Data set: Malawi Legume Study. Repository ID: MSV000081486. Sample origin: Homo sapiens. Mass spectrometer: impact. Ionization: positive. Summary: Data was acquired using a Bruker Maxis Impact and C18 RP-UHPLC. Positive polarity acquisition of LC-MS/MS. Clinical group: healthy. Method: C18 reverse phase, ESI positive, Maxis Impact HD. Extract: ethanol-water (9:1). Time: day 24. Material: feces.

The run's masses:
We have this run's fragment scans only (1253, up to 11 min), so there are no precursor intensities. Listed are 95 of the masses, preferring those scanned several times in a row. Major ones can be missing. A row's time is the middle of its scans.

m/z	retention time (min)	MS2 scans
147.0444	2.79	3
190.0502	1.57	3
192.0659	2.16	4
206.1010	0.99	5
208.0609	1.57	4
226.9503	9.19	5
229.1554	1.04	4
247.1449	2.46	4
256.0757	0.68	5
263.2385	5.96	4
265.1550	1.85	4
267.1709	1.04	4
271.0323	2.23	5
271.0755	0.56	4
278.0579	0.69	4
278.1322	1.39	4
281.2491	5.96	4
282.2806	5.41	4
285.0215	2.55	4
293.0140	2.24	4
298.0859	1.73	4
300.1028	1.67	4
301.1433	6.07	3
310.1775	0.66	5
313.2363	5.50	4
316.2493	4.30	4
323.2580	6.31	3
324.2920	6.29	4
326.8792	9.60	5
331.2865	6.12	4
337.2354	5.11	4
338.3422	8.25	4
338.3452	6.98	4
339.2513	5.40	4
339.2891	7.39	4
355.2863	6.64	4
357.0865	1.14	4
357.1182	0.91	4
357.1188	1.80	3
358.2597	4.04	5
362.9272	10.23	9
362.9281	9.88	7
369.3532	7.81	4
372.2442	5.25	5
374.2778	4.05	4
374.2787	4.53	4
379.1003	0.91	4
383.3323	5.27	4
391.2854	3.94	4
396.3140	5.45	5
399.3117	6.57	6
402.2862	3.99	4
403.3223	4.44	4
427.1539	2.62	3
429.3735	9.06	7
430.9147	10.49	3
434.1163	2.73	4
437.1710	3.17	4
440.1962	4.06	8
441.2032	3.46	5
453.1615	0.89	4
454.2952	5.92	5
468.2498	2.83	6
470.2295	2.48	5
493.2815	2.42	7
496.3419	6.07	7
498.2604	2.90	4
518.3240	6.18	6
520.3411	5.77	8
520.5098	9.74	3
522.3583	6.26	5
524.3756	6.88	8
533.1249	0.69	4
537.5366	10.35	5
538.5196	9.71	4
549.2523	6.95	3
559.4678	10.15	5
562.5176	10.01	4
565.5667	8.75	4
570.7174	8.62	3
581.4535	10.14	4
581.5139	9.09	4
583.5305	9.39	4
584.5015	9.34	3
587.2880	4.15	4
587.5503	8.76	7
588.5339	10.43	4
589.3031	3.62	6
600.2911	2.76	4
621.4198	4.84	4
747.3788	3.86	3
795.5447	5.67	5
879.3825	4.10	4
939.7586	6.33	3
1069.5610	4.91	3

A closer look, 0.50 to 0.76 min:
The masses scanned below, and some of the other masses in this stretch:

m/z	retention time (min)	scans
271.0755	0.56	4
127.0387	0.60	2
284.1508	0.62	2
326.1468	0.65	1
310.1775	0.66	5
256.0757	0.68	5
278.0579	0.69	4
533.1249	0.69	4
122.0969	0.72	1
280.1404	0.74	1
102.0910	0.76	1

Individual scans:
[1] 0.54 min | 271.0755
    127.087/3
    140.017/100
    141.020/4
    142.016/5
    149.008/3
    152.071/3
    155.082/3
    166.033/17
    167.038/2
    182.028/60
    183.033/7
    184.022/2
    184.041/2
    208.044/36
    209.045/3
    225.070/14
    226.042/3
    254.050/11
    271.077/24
[M+H]+ of C11H14N2O4S, probably 3-(Cystein-S-yl)paracetamol, CC(=O)Nc1ccc(O)c(SCC(N)C(=O)O)c1. (p = 0.75).
Peak assignments:
  140.017 C6H6NOS+
  142.016 C2H8NO4S+
  166.033 C8H8NOS+
  182.028 C8H8NO2S+
  208.044 C10H10NO2S+
  225.070 C10H13N2O2S+
  254.050 C11H12NO4S+
  271.077 C11H15N2O4S+ (precursor)
Chance of each structure for C11H14N2O4S [M+H]+:
  3-(Cystein-S-yl)paracetamol, CC(=O)Nc1ccc(O)c(SCC(N)C(=O)O)c1: 75%
  something else: 25%

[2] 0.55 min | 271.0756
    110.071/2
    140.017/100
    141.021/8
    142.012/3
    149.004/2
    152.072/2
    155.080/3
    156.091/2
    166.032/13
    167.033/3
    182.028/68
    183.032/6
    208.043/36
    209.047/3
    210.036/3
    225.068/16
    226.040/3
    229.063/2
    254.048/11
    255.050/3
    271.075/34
[M+H]+ of C11H14N2O4S, probably 3-(Cystein-S-yl)paracetamol, CC(=O)Nc1ccc(O)c(SCC(N)C(=O)O)c1. (p = 0.76). Class: Carboxylic acids and derivatives.
Peak assignments:
  140.017 C6H6NOS+
  166.032 C8H8NOS+
  182.028 C8H8NO2S+
  208.043 C10H10NO2S+
  225.068 C10H13N2O2S+
  254.048 C11H12NO4S+
  271.075 C11H15N2O4S+ (precursor)
Chance of each structure for C11H14N2O4S [M+H]+:
  3-(Cystein-S-yl)paracetamol, CC(=O)Nc1ccc(O)c(SCC(N)C(=O)O)c1: 76%
  something else: 24%

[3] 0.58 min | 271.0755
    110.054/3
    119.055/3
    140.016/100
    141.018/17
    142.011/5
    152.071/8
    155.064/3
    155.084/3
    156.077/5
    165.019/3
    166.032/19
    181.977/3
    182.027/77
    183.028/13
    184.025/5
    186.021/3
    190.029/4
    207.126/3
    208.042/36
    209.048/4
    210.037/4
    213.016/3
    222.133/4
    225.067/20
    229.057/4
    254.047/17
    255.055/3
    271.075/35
[M+H]+ of C11H14N2O4S, probably 3-(Cystein-S-yl)paracetamol, CC(=O)Nc1ccc(O)c(SCC(N)C(=O)O)c1. (p = 0.74).
Peak assignments:
  140.016 C6H6NOS+
  152.071 C8H10NO2+
  166.032 C8H8NOS+
  182.027 C8H8NO2S+
  208.042 C10H10NO2S+
  254.047 C11H12NO4S+
  271.075 C11H15N2O4S+ (precursor)
Chance of each structure for C11H14N2O4S [M+H]+:
  3-(Cystein-S-yl)paracetamol, CC(=O)Nc1ccc(O)c(SCC(N)C(=O)O)c1: 74%
  something else: 26%

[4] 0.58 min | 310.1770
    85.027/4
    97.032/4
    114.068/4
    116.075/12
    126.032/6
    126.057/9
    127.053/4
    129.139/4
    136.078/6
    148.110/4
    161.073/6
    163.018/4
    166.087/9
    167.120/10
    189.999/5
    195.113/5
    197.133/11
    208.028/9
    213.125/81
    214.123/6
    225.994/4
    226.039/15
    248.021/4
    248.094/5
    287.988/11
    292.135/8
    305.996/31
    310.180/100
Ion C15H24N3O4+, likely [M+H]+ of C15H23N3O4; structure open. This scan alone may not settle the call. (p = 0.75).
Peak assignments:
  126.057 C6H8NO2+
  127.053 C10H7+
  129.139 C7H17N2+
  161.073 C9H9N2O+
  166.087 C9H12NO2+
  167.120 C9H15N2O+
  195.113 C10H15N2O2+
  213.125 C10H17N2O3+
  214.123 C14H16NO+
  310.180 C15H24N3O4+ (precursor)
Chance of each structure for C15H23N3O4 [M+H]+:
  Pro-Pro-Pro, O=C(O)C1CCCN1C(=O)C1CCCN1C(=O)C1CCCN1: 16%
  something else: 84%

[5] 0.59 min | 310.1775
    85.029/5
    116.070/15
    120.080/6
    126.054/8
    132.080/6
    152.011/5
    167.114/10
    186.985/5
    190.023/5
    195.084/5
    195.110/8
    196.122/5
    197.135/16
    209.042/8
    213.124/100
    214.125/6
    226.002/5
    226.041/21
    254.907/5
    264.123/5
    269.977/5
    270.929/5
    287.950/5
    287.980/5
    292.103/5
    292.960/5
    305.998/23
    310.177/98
Ion formula probably C15H24N3O4+. (p = 0.57).
Peak assignments:
  85.029 C4H5O2+
  116.070 C5H10NO2+
  120.080 C8H10N+
  126.054 C6H8NO2+
  132.080 C9H10N+
  213.124 C10H17N2O3+
  264.123 C14H18NO4+
  310.177 C15H24N3O4+ (precursor)
Chance of each structure for C15H23N3O4 [M+H]+:
  Pro-Pro-Pro, O=C(O)C1CCCN1C(=O)C1CCCN1C(=O)C1CCCN1: 40%
  something else: 60%

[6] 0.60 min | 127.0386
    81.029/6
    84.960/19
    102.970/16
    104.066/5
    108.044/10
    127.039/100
Ion formula probably C6H7O3+. This scan alone may not settle the call.

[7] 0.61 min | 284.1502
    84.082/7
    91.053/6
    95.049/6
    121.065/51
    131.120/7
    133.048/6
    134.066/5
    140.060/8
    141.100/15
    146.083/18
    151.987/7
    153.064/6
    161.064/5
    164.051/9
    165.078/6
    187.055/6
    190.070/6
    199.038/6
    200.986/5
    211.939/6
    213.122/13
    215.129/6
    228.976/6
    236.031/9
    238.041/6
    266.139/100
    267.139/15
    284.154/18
Ion C14H22NO5+, likely [M+H]+ of C14H21NO5; structure open. This scan alone may not settle the call. (p = 0.88).
Peak assignments:
  84.082 C5H10N+
  91.053 C7H7+
  95.049 C6H7O+
  121.065 C8H9O+
  146.083 C6H12NO3+
  165.078 C6H13O5+
  190.070 C7H12NO5+
  215.129 C11H19O4+
  266.139 C14H20NO4+
Chance of each structure for C14H21NO5 [M+H]+:
  3,4,5,6-tetrahydroxy-2-(2-phenylethylamino)hexanal, O=CC(NCCc1ccccc1)C(O)C(O)C(O)CO: 12%
  OCC1OC(O)(CNCCc2ccccc2)C(O)C1O (in silico): 4%
  OC1COC(O)(CNCCc2ccccc2)C(O)C1O (in silico): 4%
  OCC1(O)OC(CNCCc2ccccc2)C(O)C1O: 3%
  something else: 77%

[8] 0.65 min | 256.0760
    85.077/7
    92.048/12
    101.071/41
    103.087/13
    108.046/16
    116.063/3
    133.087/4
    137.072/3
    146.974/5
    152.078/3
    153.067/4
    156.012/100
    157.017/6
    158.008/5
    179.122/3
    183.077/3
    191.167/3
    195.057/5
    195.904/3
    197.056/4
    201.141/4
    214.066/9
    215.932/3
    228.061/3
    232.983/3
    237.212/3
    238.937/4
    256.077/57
Ion C10H14N3O3S+, likely [M+H]+ of C10H13N3O3S; structure open. (p = 0.81).
Peak assignments:
  85.077 C4H9N2+
  92.048 C6H6N+
  101.071 C4H9N2O+
  103.087 C4H11N2O+
  108.046 C6H6NO+
  153.067 C7H9N2O2+
  156.012 C6H6NO2S+
  214.066 C8H12N3O2S+
  256.077 C10H14N3O3S+ (precursor)
Chance of each structure for C10H13N3O3S [M+H]+:
  4-amino-N-(5-oxopyrrolidin-3-yl)benzenesulfonamide, Nc1ccc(S(=O)(=O)NC2CNC(=O)C2)cc1: 10%
  N'-(4-aminophenyl)sulfonyl-3-oxobutanimidamide, CC(=O)CC(N)=NS(=O)(=O)c1ccc(N)cc1: 8%
  4-amino-N-(5-methyl-2H-1,3-oxazol-3-yl)benzenesulfonamide, CC1=CN(NS(=O)(=O)c2ccc(N)cc2)CO1: 4%
  something else: 78%

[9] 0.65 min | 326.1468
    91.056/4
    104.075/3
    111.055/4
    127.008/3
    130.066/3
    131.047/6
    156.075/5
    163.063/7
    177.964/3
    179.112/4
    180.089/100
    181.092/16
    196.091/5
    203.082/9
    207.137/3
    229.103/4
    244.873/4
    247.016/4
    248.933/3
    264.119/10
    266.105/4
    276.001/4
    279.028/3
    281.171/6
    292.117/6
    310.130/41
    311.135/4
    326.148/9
Ion formula probably C13H20N5O5+. (p = 0.57).
Peak assignments:
  111.055 C5H7N2O+
  131.047 C4H7N2O3+
  163.063 C7H7N4O+
  180.089 C7H10N5O+
  203.082 C11H11N2O2+
  326.148 C13H20N5O5+ (precursor)

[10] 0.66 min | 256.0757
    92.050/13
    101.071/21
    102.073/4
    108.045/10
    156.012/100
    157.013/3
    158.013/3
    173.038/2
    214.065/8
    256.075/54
Ion C10H14N3O3S+, likely [M+H]+ of C10H13N3O3S; structure open. (p = 0.84). Class: Benzene and substituted derivatives.
Peak assignments:
  92.050 C6H6N+
  101.071 C4H9N2O+
  108.045 C6H6NO+
  156.012 C6H6NO2S+
  214.065 C8H12N3O2S+
  256.075 C10H14N3O3S+ (precursor)
Chance of each structure for C10H13N3O3S [M+H]+:
  4-amino-N-(5-oxopyrrolidin-3-yl)benzenesulfonamide, Nc1ccc(S(=O)(=O)NC2CNC(=O)C2)cc1: 10%
  N'-(4-aminophenyl)sulfonyl-3-oxobutanimidamide, CC(=O)CC(N)=NS(=O)(=O)c1ccc(N)cc1: 8%
  4-amino-N-(5-methyl-2H-1,3-oxazol-3-yl)benzenesulfonamide, CC1=CN(NS(=O)(=O)c2ccc(N)cc2)CO1: 4%
  something else: 78%

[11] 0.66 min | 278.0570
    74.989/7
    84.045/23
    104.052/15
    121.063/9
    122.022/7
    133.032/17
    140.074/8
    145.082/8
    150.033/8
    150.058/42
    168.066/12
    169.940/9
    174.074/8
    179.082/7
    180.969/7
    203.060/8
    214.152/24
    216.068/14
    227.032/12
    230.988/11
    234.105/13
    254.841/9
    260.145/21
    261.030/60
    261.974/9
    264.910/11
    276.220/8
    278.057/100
Elutes with scan 8, and the two masses fit one molecule, C10H13N3O3S, as [M+H]+ there and [M+Na]+ here. The ion is then C10H13N3NaO3S+.

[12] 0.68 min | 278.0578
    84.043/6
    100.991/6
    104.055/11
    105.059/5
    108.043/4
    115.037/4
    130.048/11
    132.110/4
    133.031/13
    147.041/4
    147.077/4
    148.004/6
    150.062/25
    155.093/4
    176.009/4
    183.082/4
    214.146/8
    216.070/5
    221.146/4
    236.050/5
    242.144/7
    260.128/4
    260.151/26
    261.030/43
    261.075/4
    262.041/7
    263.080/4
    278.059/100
Elutes with scan 8, and the two masses fit one molecule, C10H13N3O3S, as [M+H]+ there and [M+Na]+ here. That would make the ion C10H13N3NaO3S+.
Peak assignments:
  84.043 C2H7NNaO+
  104.055 C4H10NS+
  115.037 C3H8NaO3+
  130.048 C3H9NNaO3+
  236.050 C10H10N3O2S+
  261.030 C10H10N2NaO3S+
  278.059 C10H13N3NaO3S+ (precursor)

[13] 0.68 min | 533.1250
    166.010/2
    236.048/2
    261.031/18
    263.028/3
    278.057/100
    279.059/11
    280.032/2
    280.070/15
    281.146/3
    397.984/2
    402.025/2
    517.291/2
Elutes with scan 8, and together they fit one molecule, C10H13N3O3S, as [M+H]+ there and [2M+Na]+ here. Without that clue: Ranked ion formulas (unconfirmed): C24H25N2O10S+, score 0.10.

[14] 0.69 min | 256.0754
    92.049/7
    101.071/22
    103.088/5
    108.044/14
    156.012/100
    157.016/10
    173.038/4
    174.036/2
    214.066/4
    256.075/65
Ion C10H14N3O3S+, likely [M+H]+ of C10H13N3O3S; structure open. (p = 0.85). Class: Benzene and substituted derivatives.
Peak assignments:
  92.049 C6H6N+
  101.071 C4H9N2O+
  103.088 C4H11N2O+
  108.044 C6H6NO+
  156.012 C6H6NO2S+
  173.038 C6H9N2O2S+
  256.075 C10H14N3O3S+ (precursor)
Chance of each structure for C10H13N3O3S [M+H]+:
  4-amino-N-(5-oxopyrrolidin-3-yl)benzenesulfonamide, Nc1ccc(S(=O)(=O)NC2CNC(=O)C2)cc1: 10%
  N'-(4-aminophenyl)sulfonyl-3-oxobutanimidamide, CC(=O)CC(N)=NS(=O)(=O)c1ccc(N)cc1: 8%
  4-amino-N-(5-methyl-2H-1,3-oxazol-3-yl)benzenesulfonamide, CC1=CN(NS(=O)(=O)c2ccc(N)cc2)CO1: 4%
  something else: 78%

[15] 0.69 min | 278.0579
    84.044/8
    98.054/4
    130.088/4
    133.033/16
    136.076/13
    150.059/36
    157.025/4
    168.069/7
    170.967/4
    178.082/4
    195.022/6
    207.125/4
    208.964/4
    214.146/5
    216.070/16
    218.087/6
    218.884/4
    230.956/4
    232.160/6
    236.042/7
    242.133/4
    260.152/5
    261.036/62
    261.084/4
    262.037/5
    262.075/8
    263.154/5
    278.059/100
Elutes with scan 8, and the two masses fit one molecule, C10H13N3O3S, as [M+H]+ there and [M+Na]+ here. That would make the ion C10H13N3NaO3S+.

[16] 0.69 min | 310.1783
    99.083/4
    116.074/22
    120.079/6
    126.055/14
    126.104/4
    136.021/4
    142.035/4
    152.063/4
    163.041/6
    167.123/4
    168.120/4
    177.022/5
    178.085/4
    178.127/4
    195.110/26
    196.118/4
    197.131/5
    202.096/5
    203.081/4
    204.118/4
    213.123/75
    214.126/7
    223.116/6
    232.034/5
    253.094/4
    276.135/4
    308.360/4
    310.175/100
Ion formula probably C15H24N3O4+. (p = 0.59).
Peak assignments:
  126.055 C6H8NO2+
  126.104 C6H12N3+
  163.041 C9H7O3+
  178.085 C10H12NO2+
  197.131 C10H17N2O2+
  213.123 C10H17N2O3+
  276.135 C14H18N3O3+
  310.175 C15H24N3O4+ (precursor)
Chance of each structure for C15H23N3O4 [M+H]+:
  Pro-Pro-Pro, O=C(O)C1CCCN1C(=O)C1CCCN1C(=O)C1CCCN1: 44%
  something else: 56%

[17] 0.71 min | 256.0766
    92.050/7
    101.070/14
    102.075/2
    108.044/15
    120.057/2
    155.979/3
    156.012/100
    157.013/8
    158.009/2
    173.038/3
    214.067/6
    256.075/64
Ion C10H14N3O3S+, likely [M+H]+ of C10H13N3O3S; structure open. (p = 0.83).
Peak assignments:
  92.050 C6H6N+
  101.070 C4H9N2O+
  108.044 C6H6NO+
  156.012 C6H6NO2S+
  256.075 C10H14N3O3S+ (precursor)
Chance of each structure for C10H13N3O3S [M+H]+:
  4-amino-N-(5-oxopyrrolidin-3-yl)benzenesulfonamide, Nc1ccc(S(=O)(=O)NC2CNC(=O)C2)cc1: 10%
  N'-(4-aminophenyl)sulfonyl-3-oxobutanimidamide, CC(=O)CC(N)=NS(=O)(=O)c1ccc(N)cc1: 8%
  4-amino-N-(5-methyl-2H-1,3-oxazol-3-yl)benzenesulfonamide, CC1=CN(NS(=O)(=O)c2ccc(N)cc2)CO1: 4%
  something else: 78%

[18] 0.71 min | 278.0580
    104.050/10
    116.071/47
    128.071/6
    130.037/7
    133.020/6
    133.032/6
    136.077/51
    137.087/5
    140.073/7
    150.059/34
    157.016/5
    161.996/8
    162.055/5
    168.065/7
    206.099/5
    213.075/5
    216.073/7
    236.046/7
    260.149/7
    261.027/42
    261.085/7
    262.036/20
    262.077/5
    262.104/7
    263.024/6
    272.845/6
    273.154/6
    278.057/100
Appears at about the same time as scan 8, and together they fit one molecule, C10H13N3O3S, as [M+H]+ there and [M+Na]+ here. The ion is then C10H13N3NaO3S+.
Peak assignments:
  104.050 C7H6N+
  116.071 C5H10NO2+
  128.071 C6H10NO2+
  130.037 C5H5N3Na+
  133.032 C5H9O2S+
  136.077 C8H10NO+
  216.073 C9H11N3NaO2+
  236.046 C8H11N3NaO2S+
  278.057 C10H13N3NaO3S+ (precursor)

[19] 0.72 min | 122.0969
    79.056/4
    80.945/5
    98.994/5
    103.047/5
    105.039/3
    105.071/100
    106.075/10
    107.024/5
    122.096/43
The ion is C8H12N+. This scan alone may not settle the call. (p = 0.98).
Peak assignments:
  105.071 C8H9+
  122.096 C8H12N+ (precursor)

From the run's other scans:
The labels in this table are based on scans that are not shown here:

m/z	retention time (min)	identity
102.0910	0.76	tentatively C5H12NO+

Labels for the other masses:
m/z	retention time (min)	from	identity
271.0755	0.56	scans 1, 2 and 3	likely 3-(Cystein-S-yl)paracetamol, C11H14N2O4S [M+H]+
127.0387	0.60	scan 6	tentatively C6H7O3+
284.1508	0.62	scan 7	probably C14H21NO5 [M+H]+
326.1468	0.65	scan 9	tentatively C13H20N5O5+
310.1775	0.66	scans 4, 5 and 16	probably C15H23N3O4 [M+H]+
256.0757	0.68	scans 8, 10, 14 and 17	probably C10H13N3O3S [M+H]+
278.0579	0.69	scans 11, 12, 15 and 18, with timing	probably [M+Na]+ of the molecule that gives 256.0757 (C10H13N3O3S)
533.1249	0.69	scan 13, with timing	probably [2M+Na]+ of the molecule that gives 256.0757 (C10H13N3O3S)
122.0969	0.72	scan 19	probably C8H12N+
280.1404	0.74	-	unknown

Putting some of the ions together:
- At 0.68 min, 3 masses probably come from one molecule, C10H13N3O3S: 256.0757 [M+H]+, 278.0579 [M+Na]+ and 533.1249 [2M+Na]+.